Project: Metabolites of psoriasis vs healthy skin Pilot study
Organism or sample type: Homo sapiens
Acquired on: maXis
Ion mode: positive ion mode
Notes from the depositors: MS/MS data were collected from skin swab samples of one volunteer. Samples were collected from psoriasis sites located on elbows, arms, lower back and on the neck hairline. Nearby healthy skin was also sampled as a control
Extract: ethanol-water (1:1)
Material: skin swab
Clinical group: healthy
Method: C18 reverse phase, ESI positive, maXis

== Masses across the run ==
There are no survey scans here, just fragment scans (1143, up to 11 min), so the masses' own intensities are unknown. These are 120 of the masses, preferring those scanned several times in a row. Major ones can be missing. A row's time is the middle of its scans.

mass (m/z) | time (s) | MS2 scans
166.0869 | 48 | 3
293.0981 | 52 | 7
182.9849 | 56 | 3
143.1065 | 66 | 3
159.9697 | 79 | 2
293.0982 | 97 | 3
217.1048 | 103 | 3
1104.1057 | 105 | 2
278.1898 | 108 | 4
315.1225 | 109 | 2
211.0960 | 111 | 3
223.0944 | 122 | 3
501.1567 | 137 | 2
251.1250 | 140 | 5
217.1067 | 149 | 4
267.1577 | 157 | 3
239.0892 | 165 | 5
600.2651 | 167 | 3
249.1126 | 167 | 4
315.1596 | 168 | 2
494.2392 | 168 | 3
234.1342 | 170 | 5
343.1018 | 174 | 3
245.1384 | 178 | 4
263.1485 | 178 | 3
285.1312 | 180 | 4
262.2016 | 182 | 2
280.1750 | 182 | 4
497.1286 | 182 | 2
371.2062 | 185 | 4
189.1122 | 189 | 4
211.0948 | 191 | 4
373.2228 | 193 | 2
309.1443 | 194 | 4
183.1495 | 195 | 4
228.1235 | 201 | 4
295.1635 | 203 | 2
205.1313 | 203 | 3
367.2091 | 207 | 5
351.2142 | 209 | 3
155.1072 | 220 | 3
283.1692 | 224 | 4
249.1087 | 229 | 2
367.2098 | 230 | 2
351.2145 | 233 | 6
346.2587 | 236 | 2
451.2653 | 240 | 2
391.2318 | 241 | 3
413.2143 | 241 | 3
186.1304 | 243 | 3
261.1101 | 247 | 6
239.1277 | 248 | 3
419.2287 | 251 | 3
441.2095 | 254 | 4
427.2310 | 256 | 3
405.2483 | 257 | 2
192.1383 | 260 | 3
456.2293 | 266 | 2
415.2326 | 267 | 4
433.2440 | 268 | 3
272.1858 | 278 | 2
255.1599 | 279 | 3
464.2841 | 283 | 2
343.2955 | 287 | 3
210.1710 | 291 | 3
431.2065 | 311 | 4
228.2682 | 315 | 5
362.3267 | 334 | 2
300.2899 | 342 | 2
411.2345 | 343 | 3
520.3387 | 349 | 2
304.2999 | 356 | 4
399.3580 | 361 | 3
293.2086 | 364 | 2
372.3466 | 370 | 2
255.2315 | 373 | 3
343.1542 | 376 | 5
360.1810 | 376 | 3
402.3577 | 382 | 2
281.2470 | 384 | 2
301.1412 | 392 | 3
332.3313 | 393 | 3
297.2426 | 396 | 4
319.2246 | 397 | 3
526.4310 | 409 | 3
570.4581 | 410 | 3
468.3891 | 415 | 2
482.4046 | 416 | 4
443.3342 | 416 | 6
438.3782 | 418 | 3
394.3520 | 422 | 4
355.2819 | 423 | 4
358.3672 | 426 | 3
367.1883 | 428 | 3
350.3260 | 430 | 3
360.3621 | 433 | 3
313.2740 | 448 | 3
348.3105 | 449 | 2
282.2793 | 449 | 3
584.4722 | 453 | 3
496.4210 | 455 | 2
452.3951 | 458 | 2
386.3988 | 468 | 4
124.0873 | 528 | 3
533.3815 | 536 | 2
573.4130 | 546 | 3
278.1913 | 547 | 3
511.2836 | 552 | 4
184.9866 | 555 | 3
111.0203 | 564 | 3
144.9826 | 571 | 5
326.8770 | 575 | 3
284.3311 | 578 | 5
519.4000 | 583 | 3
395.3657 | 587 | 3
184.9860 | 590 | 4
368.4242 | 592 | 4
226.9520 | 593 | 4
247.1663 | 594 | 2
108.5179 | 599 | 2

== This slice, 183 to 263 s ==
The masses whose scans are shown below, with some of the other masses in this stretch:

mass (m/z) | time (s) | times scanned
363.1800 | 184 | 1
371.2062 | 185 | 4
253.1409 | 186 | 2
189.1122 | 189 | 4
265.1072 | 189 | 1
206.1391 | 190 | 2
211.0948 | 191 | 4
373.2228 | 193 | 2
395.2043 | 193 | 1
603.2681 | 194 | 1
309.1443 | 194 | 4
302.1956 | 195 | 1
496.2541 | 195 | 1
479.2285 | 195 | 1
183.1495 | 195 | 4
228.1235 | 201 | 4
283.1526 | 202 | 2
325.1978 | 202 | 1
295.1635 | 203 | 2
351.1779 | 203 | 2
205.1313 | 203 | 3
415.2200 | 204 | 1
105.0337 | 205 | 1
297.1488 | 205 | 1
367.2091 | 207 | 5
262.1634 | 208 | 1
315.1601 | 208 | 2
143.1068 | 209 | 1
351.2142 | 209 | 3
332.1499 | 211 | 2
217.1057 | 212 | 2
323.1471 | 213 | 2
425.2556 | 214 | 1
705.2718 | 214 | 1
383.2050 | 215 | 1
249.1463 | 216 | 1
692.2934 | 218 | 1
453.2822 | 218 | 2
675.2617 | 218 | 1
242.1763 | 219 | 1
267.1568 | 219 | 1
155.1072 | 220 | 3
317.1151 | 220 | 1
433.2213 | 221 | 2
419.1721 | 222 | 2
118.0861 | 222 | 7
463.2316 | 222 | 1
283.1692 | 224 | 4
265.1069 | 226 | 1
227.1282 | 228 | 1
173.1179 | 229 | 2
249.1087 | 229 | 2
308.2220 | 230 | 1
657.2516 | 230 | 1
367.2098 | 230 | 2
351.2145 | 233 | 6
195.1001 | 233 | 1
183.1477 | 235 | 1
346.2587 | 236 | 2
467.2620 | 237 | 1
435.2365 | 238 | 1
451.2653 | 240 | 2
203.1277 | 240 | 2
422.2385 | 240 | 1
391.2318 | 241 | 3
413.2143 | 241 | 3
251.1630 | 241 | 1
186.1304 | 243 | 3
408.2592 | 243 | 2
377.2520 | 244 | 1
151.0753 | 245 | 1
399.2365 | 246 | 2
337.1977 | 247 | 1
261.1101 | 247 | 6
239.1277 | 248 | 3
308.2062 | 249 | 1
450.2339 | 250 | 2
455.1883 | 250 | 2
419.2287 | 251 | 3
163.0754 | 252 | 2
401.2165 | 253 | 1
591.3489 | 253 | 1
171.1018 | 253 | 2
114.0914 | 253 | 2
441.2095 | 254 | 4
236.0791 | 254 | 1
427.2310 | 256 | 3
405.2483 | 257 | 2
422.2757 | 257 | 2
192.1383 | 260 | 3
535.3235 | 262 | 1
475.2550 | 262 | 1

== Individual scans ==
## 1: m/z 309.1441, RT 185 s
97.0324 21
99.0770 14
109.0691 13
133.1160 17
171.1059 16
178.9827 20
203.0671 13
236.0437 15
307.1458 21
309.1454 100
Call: Unknown.

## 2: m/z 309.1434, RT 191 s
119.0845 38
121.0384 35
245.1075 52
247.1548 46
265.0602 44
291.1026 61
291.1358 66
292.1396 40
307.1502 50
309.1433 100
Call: Tentative composition C15H21N2O5+. This scan alone may not settle the call. Some main peaks are unassigned, so the spectrum may be mixed.

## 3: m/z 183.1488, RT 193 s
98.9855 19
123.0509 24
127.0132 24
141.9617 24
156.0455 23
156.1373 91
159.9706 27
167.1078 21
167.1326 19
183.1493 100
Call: The ion is C10H19N2O+. This scan alone may not settle the call. Some main peaks are unassigned, so the spectrum may be mixed.

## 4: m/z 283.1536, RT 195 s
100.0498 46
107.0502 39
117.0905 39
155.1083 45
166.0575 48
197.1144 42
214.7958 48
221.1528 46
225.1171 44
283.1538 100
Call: Tentative composition C15H23O5+. This scan alone may not settle the call. Some main peaks are unassigned, so the spectrum may be mixed.

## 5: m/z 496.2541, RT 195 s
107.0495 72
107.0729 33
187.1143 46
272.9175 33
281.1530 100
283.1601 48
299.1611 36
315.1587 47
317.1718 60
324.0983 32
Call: Tentative composition C25H38NO9+. This scan alone may not settle the call. Some main peaks are unassigned, so the spectrum may be mixed.

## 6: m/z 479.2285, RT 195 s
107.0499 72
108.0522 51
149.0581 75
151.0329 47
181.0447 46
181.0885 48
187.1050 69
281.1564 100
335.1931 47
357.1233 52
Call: Tentative composition C25H35O9+. This ion alone may not settle the call. Some main peaks are unassigned, so the spectrum may be mixed.

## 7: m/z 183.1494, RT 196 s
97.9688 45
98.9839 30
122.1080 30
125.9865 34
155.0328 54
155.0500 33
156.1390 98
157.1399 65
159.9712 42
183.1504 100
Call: Tentative composition C10H19N2O+. Some main peaks are unassigned, so the spectrum may be mixed.

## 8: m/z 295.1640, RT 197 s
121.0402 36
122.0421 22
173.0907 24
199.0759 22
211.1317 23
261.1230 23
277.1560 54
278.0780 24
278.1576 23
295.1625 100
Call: Not annotated.

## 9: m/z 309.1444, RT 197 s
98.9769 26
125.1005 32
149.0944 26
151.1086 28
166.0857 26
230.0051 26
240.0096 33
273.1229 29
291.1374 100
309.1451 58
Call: Tentative composition C15H21N2O5+. This scan alone may not settle the call. Some main peaks are unassigned, so the spectrum may be mixed.

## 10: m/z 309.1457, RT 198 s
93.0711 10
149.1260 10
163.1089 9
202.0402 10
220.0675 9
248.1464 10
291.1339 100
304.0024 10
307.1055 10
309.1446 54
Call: Tentative composition C15H21N2O5+. This scan alone may not settle the call. Confidence 0.71.
Fragment ions: m/z 291.1339 C15H19N2O4+ (H2O lost) | m/z 309.1446 C15H21N2O5+ precursor

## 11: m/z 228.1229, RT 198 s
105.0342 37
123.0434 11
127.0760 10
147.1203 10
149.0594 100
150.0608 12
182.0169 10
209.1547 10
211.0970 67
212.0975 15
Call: Likely 2-(2-Hydroxyethoxy)ethyl benzoate, O=C(OCCOCCO)c1ccccc1 (C11H14O4, [M+NH4]+). This scan alone may not settle the call. Confidence 0.71.
Fragment ions: m/z 105.0342 C7H5O+ benzoyl | m/z 123.0434 C7H7O2+ (piece *OC(=O)c1ccccc1) | m/z 127.0760 C7H11O2+ (C4H7NO2 lost) | m/z 149.0594 C9H9O2+ (piece *CCOC(=O)c1ccccc1) | m/z 211.0970 C11H15O4+ (NH3 lost)
Candidates for C11H14O4 [M+NH4]+, with the chance of each: 2-(2-Hydroxyethoxy)ethyl benzoate, O=C(OCCOCCO)c1ccccc1 0.71 | something else 0.29

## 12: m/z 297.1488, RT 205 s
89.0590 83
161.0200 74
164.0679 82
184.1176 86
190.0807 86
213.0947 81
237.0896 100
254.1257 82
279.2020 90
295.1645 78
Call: Tentative composition C19H21O3+. Some main peaks are unassigned, so the spectrum may be mixed.

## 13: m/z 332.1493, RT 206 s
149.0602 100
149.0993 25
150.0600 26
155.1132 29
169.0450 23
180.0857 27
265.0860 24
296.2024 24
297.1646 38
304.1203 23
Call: Tentative composition C18H22NO5+. Some main peaks are unassigned, so the spectrum may be mixed.

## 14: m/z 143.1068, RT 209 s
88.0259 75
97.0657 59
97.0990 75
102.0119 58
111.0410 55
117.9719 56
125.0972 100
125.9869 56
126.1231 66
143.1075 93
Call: The ion is C8H15O2+. Some main peaks are unassigned, so the spectrum may be mixed.

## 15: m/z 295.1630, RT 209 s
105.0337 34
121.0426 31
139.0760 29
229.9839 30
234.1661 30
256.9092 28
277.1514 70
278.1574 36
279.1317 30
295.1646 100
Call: Losses from the precursor: H2O to 277.1514. By mass alone: 139.0760 C8H11O2+.

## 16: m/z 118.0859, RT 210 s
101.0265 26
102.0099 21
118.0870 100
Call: Tentative composition C5H12NO2+. This scan alone may not settle the call.

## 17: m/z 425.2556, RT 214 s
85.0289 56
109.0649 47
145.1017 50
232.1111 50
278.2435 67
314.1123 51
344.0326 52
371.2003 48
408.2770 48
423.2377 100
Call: By mass alone: 145.1017 C11H13+, 109.0649 C7H9O+, 85.0289 C4H5O2+.

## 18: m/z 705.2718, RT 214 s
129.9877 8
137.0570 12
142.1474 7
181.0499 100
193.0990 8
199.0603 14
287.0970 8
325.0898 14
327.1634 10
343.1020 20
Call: No annotation.

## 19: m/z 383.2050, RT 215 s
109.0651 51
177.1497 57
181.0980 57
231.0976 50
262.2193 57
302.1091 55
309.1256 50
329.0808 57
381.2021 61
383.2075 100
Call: By mass alone: 109.0651 C7H9O+.

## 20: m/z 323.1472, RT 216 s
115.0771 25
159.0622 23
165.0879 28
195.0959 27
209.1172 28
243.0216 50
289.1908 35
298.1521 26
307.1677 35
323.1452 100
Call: Not annotated.

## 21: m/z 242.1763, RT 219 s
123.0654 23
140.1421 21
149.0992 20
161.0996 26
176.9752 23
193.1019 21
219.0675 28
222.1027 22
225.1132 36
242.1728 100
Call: Unassigned.

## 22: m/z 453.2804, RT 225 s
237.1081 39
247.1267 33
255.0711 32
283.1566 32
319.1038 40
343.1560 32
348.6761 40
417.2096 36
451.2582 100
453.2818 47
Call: Unknown.

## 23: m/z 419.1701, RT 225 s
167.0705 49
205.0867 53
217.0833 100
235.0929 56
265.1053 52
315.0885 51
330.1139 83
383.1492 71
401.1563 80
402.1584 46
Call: Tentative composition C22H27O8+. This scan alone may not settle the call.

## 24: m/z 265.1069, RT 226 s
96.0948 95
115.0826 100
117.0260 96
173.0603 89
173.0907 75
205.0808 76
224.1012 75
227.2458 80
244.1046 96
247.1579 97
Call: Tentative composition C14H17O5+. This scan alone may not settle the call. Some main peaks are unassigned, so the spectrum may be mixed.

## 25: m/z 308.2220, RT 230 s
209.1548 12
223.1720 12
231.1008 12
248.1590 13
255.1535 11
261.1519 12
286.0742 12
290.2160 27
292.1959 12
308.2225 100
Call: Tentative composition C18H30NO3+.

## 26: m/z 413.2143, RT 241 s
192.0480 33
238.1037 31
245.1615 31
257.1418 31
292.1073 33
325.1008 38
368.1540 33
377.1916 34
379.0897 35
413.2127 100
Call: Tentative composition C19H34NaO8+. This ion alone may not settle the call. Some main peaks are unassigned, so the spectrum may be mixed.

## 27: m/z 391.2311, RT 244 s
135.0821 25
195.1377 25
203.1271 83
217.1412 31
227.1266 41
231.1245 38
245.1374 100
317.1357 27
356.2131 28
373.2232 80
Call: Tentative composition C19H35O8+. This scan alone may not settle the call. Some main peaks are unassigned, so the spectrum may be mixed.

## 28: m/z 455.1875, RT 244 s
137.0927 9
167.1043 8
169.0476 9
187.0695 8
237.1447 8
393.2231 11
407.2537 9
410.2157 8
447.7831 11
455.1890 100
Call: Tentative composition C20H32NaO10+. This ion alone may not settle the call.

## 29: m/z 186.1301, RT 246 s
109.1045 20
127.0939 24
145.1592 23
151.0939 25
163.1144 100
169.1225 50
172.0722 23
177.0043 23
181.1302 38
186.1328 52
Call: Losses from the precursor: H2O + NH3 to 151.0939.

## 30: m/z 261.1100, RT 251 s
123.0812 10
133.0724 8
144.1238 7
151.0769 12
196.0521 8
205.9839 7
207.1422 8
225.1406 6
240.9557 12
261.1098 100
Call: Tentative composition C13H18NaO4+. This scan alone may not settle the call.

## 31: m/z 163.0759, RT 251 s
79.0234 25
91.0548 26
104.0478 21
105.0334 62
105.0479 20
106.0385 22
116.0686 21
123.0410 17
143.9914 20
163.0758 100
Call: Ion C10H11O2+, likely [M+H]+ of C10H10O2; structure open.

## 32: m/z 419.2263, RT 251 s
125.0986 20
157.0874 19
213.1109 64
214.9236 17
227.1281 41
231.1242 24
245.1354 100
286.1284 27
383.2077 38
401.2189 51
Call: Tentative composition C20H35O9+. This scan alone may not settle the call.

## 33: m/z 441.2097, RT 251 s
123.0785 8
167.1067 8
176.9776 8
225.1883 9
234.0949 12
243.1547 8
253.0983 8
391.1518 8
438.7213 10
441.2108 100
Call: Tentative composition C20H34NaO9+. This ion alone may not settle the call.

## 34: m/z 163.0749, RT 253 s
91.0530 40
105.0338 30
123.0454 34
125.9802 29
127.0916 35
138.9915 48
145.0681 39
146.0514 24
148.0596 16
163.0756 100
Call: Tentative composition C10H11O2+. This scan alone may not settle the call.

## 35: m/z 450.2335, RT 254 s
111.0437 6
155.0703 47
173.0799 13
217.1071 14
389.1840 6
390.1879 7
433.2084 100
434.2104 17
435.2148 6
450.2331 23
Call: Likely 1,4,7,14,17,20-hexaoxacyclohexacosane-8,13,21,26-tetrone, O=C1CCCCC(=O)OCCOCCOC(=O)CCCCC(=O)OCCOCCO1 (C20H32O10, [M+NH4]+). Confidence 0.72.
Fragment ions: m/z 111.0437 C6H7O2+ | m/z 155.0703 C8H11O3+ | m/z 173.0799 C8H13O4+ | m/z 217.1071 C10H17O5+ | m/z 433.2084 C20H33O10+ (NH3 lost) | m/z 450.2331 C20H36NO10+ precursor
Candidates for C20H32O10 [M+NH4]+, with the chance of each: 1,4,7,14,17,20-hexaoxacyclohexacosane-8,13,21,26-tetrone, O=C1CCCCC(=O)OCCOCCOC(=O)CCCCC(=O)OCCOCCO1 0.72 | something else 0.28

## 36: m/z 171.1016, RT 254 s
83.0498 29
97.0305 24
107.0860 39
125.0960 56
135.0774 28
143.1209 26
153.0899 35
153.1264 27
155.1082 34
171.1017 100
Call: Ion C9H15O3+, likely [M+H]+ of C9H14O3; structure open.

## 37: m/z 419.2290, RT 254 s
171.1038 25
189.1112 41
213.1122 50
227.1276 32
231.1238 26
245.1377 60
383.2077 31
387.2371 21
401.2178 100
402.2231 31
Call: Tentative composition C21H31N4O5+. Confidence 0.54.
Fragment ions: m/z 171.1038 C12H13N+• | m/z 213.1122 C11H17O4+ | m/z 227.1276 C12H19O4+ (C9H12N4O lost) | m/z 231.1238 C12H15N4O+ (C9H16O4 lost) | m/z 245.1377 C12H21O5+ (C9H10N4 lost) | m/z 383.2077 C21H27N4O3+ (2 H2O lost) | m/z 401.2178 C21H29N4O4+ (H2O lost)

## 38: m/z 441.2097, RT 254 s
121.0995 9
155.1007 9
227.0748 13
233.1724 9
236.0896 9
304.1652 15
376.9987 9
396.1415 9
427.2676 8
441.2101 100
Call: The ion is C20H34NaO9+. This ion alone may not settle the call.

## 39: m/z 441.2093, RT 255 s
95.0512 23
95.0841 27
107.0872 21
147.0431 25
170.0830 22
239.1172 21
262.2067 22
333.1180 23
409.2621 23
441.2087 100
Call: The ion is C20H34NaO9+. This ion alone may not settle the call. Some main peaks are unassigned, so the spectrum may be mixed.

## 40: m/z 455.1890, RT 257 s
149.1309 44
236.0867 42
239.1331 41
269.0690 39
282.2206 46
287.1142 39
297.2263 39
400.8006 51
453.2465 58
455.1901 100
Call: Appears at about the same time as scan 35, and together they fit one molecule, C20H32O10, as [M+NH4]+ there and [M+Na]+ here. That would make the ion C20H32NaO10+.

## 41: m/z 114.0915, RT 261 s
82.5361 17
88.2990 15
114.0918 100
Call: Tentative composition C6H12NO+. This scan alone may not settle the call.

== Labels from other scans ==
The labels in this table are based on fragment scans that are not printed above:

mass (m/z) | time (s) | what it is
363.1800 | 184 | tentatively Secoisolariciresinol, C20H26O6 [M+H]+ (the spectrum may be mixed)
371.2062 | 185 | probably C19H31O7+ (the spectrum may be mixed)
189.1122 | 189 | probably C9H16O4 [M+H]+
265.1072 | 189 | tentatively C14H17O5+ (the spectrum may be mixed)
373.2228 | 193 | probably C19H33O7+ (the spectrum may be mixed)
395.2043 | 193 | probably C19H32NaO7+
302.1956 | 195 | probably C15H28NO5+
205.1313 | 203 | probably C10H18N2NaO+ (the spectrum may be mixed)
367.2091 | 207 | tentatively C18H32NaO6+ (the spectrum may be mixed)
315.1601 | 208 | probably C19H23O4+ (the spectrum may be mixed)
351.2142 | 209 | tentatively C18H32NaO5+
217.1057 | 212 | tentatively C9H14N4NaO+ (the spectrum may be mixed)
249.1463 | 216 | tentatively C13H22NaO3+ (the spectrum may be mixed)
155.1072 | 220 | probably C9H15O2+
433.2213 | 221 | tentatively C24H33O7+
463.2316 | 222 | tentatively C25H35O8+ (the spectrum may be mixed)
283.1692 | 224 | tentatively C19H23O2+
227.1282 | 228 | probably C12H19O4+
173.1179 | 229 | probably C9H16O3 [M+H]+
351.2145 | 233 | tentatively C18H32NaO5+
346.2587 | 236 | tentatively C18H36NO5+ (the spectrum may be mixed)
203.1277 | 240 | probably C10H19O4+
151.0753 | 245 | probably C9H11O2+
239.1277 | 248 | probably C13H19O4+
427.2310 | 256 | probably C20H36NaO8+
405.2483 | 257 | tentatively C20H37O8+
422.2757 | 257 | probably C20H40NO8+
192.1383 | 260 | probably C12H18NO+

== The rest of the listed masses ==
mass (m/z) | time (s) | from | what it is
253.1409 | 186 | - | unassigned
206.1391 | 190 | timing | probably [M+NH4]+ of the molecule that gives 189.1122 (C9H16O4)
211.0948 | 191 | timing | probably [M+Na]+ of the molecule that gives 189.1122 (C9H16O4)
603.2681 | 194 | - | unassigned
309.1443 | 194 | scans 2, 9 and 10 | tentatively C15H21N2O5+ (the spectrum may be mixed)
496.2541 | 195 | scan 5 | tentatively C25H38NO9+ (the spectrum may be mixed)
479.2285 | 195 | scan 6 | tentatively C25H35O9+ (the spectrum may be mixed)
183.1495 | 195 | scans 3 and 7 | probably C10H19N2O+ (the spectrum may be mixed)
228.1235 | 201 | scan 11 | likely 2-(2-Hydroxyethoxy)ethyl benzoate, C11H14O4 [M+NH4]+, usually a lab contaminant
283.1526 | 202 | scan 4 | tentatively C15H23O5+ (the spectrum may be mixed)
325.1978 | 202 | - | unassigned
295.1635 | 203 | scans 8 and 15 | unassigned
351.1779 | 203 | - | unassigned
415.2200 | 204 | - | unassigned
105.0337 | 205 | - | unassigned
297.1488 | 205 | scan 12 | tentatively C19H21O3+ (the spectrum may be mixed)
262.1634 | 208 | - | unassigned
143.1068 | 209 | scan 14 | probably C8H15O2+ (the spectrum may be mixed)
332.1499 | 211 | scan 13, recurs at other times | tentatively C18H22NO5+ (the spectrum may be mixed) (perhaps background, or a peak's tail)
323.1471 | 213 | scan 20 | unassigned
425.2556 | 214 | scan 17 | unassigned
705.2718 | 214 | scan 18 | unassigned
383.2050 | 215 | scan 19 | unassigned
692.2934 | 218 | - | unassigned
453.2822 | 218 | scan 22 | unassigned
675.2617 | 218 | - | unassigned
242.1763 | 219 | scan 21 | unassigned
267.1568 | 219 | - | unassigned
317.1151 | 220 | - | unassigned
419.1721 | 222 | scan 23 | tentatively C22H27O8+
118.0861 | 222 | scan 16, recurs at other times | tentatively C5H12NO2+ (perhaps background, or a peak's tail)
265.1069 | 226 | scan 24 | tentatively C14H17O5+ (the spectrum may be mixed)
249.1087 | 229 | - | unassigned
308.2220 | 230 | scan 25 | tentatively C18H30NO3+
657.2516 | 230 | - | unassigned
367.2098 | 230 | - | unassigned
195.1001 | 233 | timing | probably [M+Na]+ of the molecule that gives 173.1179 (C9H16O3)
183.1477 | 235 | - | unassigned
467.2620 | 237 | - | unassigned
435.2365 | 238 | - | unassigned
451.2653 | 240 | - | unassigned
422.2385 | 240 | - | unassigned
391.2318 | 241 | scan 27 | tentatively C19H35O8+ (the spectrum may be mixed)
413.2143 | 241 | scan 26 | tentatively C19H34NaO8+ (the spectrum may be mixed)
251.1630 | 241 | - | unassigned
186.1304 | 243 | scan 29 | unassigned
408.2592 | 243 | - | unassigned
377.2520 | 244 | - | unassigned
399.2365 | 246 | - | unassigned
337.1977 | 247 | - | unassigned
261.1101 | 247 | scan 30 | tentatively C13H18NaO4+
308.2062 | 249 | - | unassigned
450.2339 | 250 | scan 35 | likely 1,4,7,14,17,20-hexaoxacyclohexacosane-8,13,21,26-tetrone, C20H32O10 [M+NH4]+, usually a lab contaminant
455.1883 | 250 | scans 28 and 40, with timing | probably [M+Na]+ of the molecule that gives 450.2339 (C20H32O10), usually a lab contaminant
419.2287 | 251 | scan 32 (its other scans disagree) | tentatively C20H35O9+
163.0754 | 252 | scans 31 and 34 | probably C10H10O2 [M+H]+
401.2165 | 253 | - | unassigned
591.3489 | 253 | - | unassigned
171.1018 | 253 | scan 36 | probably C9H14O3 [M+H]+
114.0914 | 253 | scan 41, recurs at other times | tentatively C6H12NO+ (perhaps background, or a peak's tail)
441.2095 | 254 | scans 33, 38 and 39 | tentatively C20H34NaO9+
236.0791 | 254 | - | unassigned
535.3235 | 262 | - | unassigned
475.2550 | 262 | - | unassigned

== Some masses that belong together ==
- At 189 s, 3 masses probably come from one molecule, C9H16O4: 189.1122 [M+H]+, 211.0948 [M+Na]+ and 206.1391 [M+NH4]+.
- At 229 s, 2 masses probably come from one molecule, C9H16O3: 173.1179 [M+H]+ and 195.1001 [M+Na]+.
- At 250 s, 2 masses probably come from one molecule, likely 1,4,7,14,17,20-hexaoxacyclohexacosane-8,13,21,26-tetrone (C20H32O10), usually a lab contaminant: 450.2339 [M+NH4]+ and 455.1883 [M+Na]+.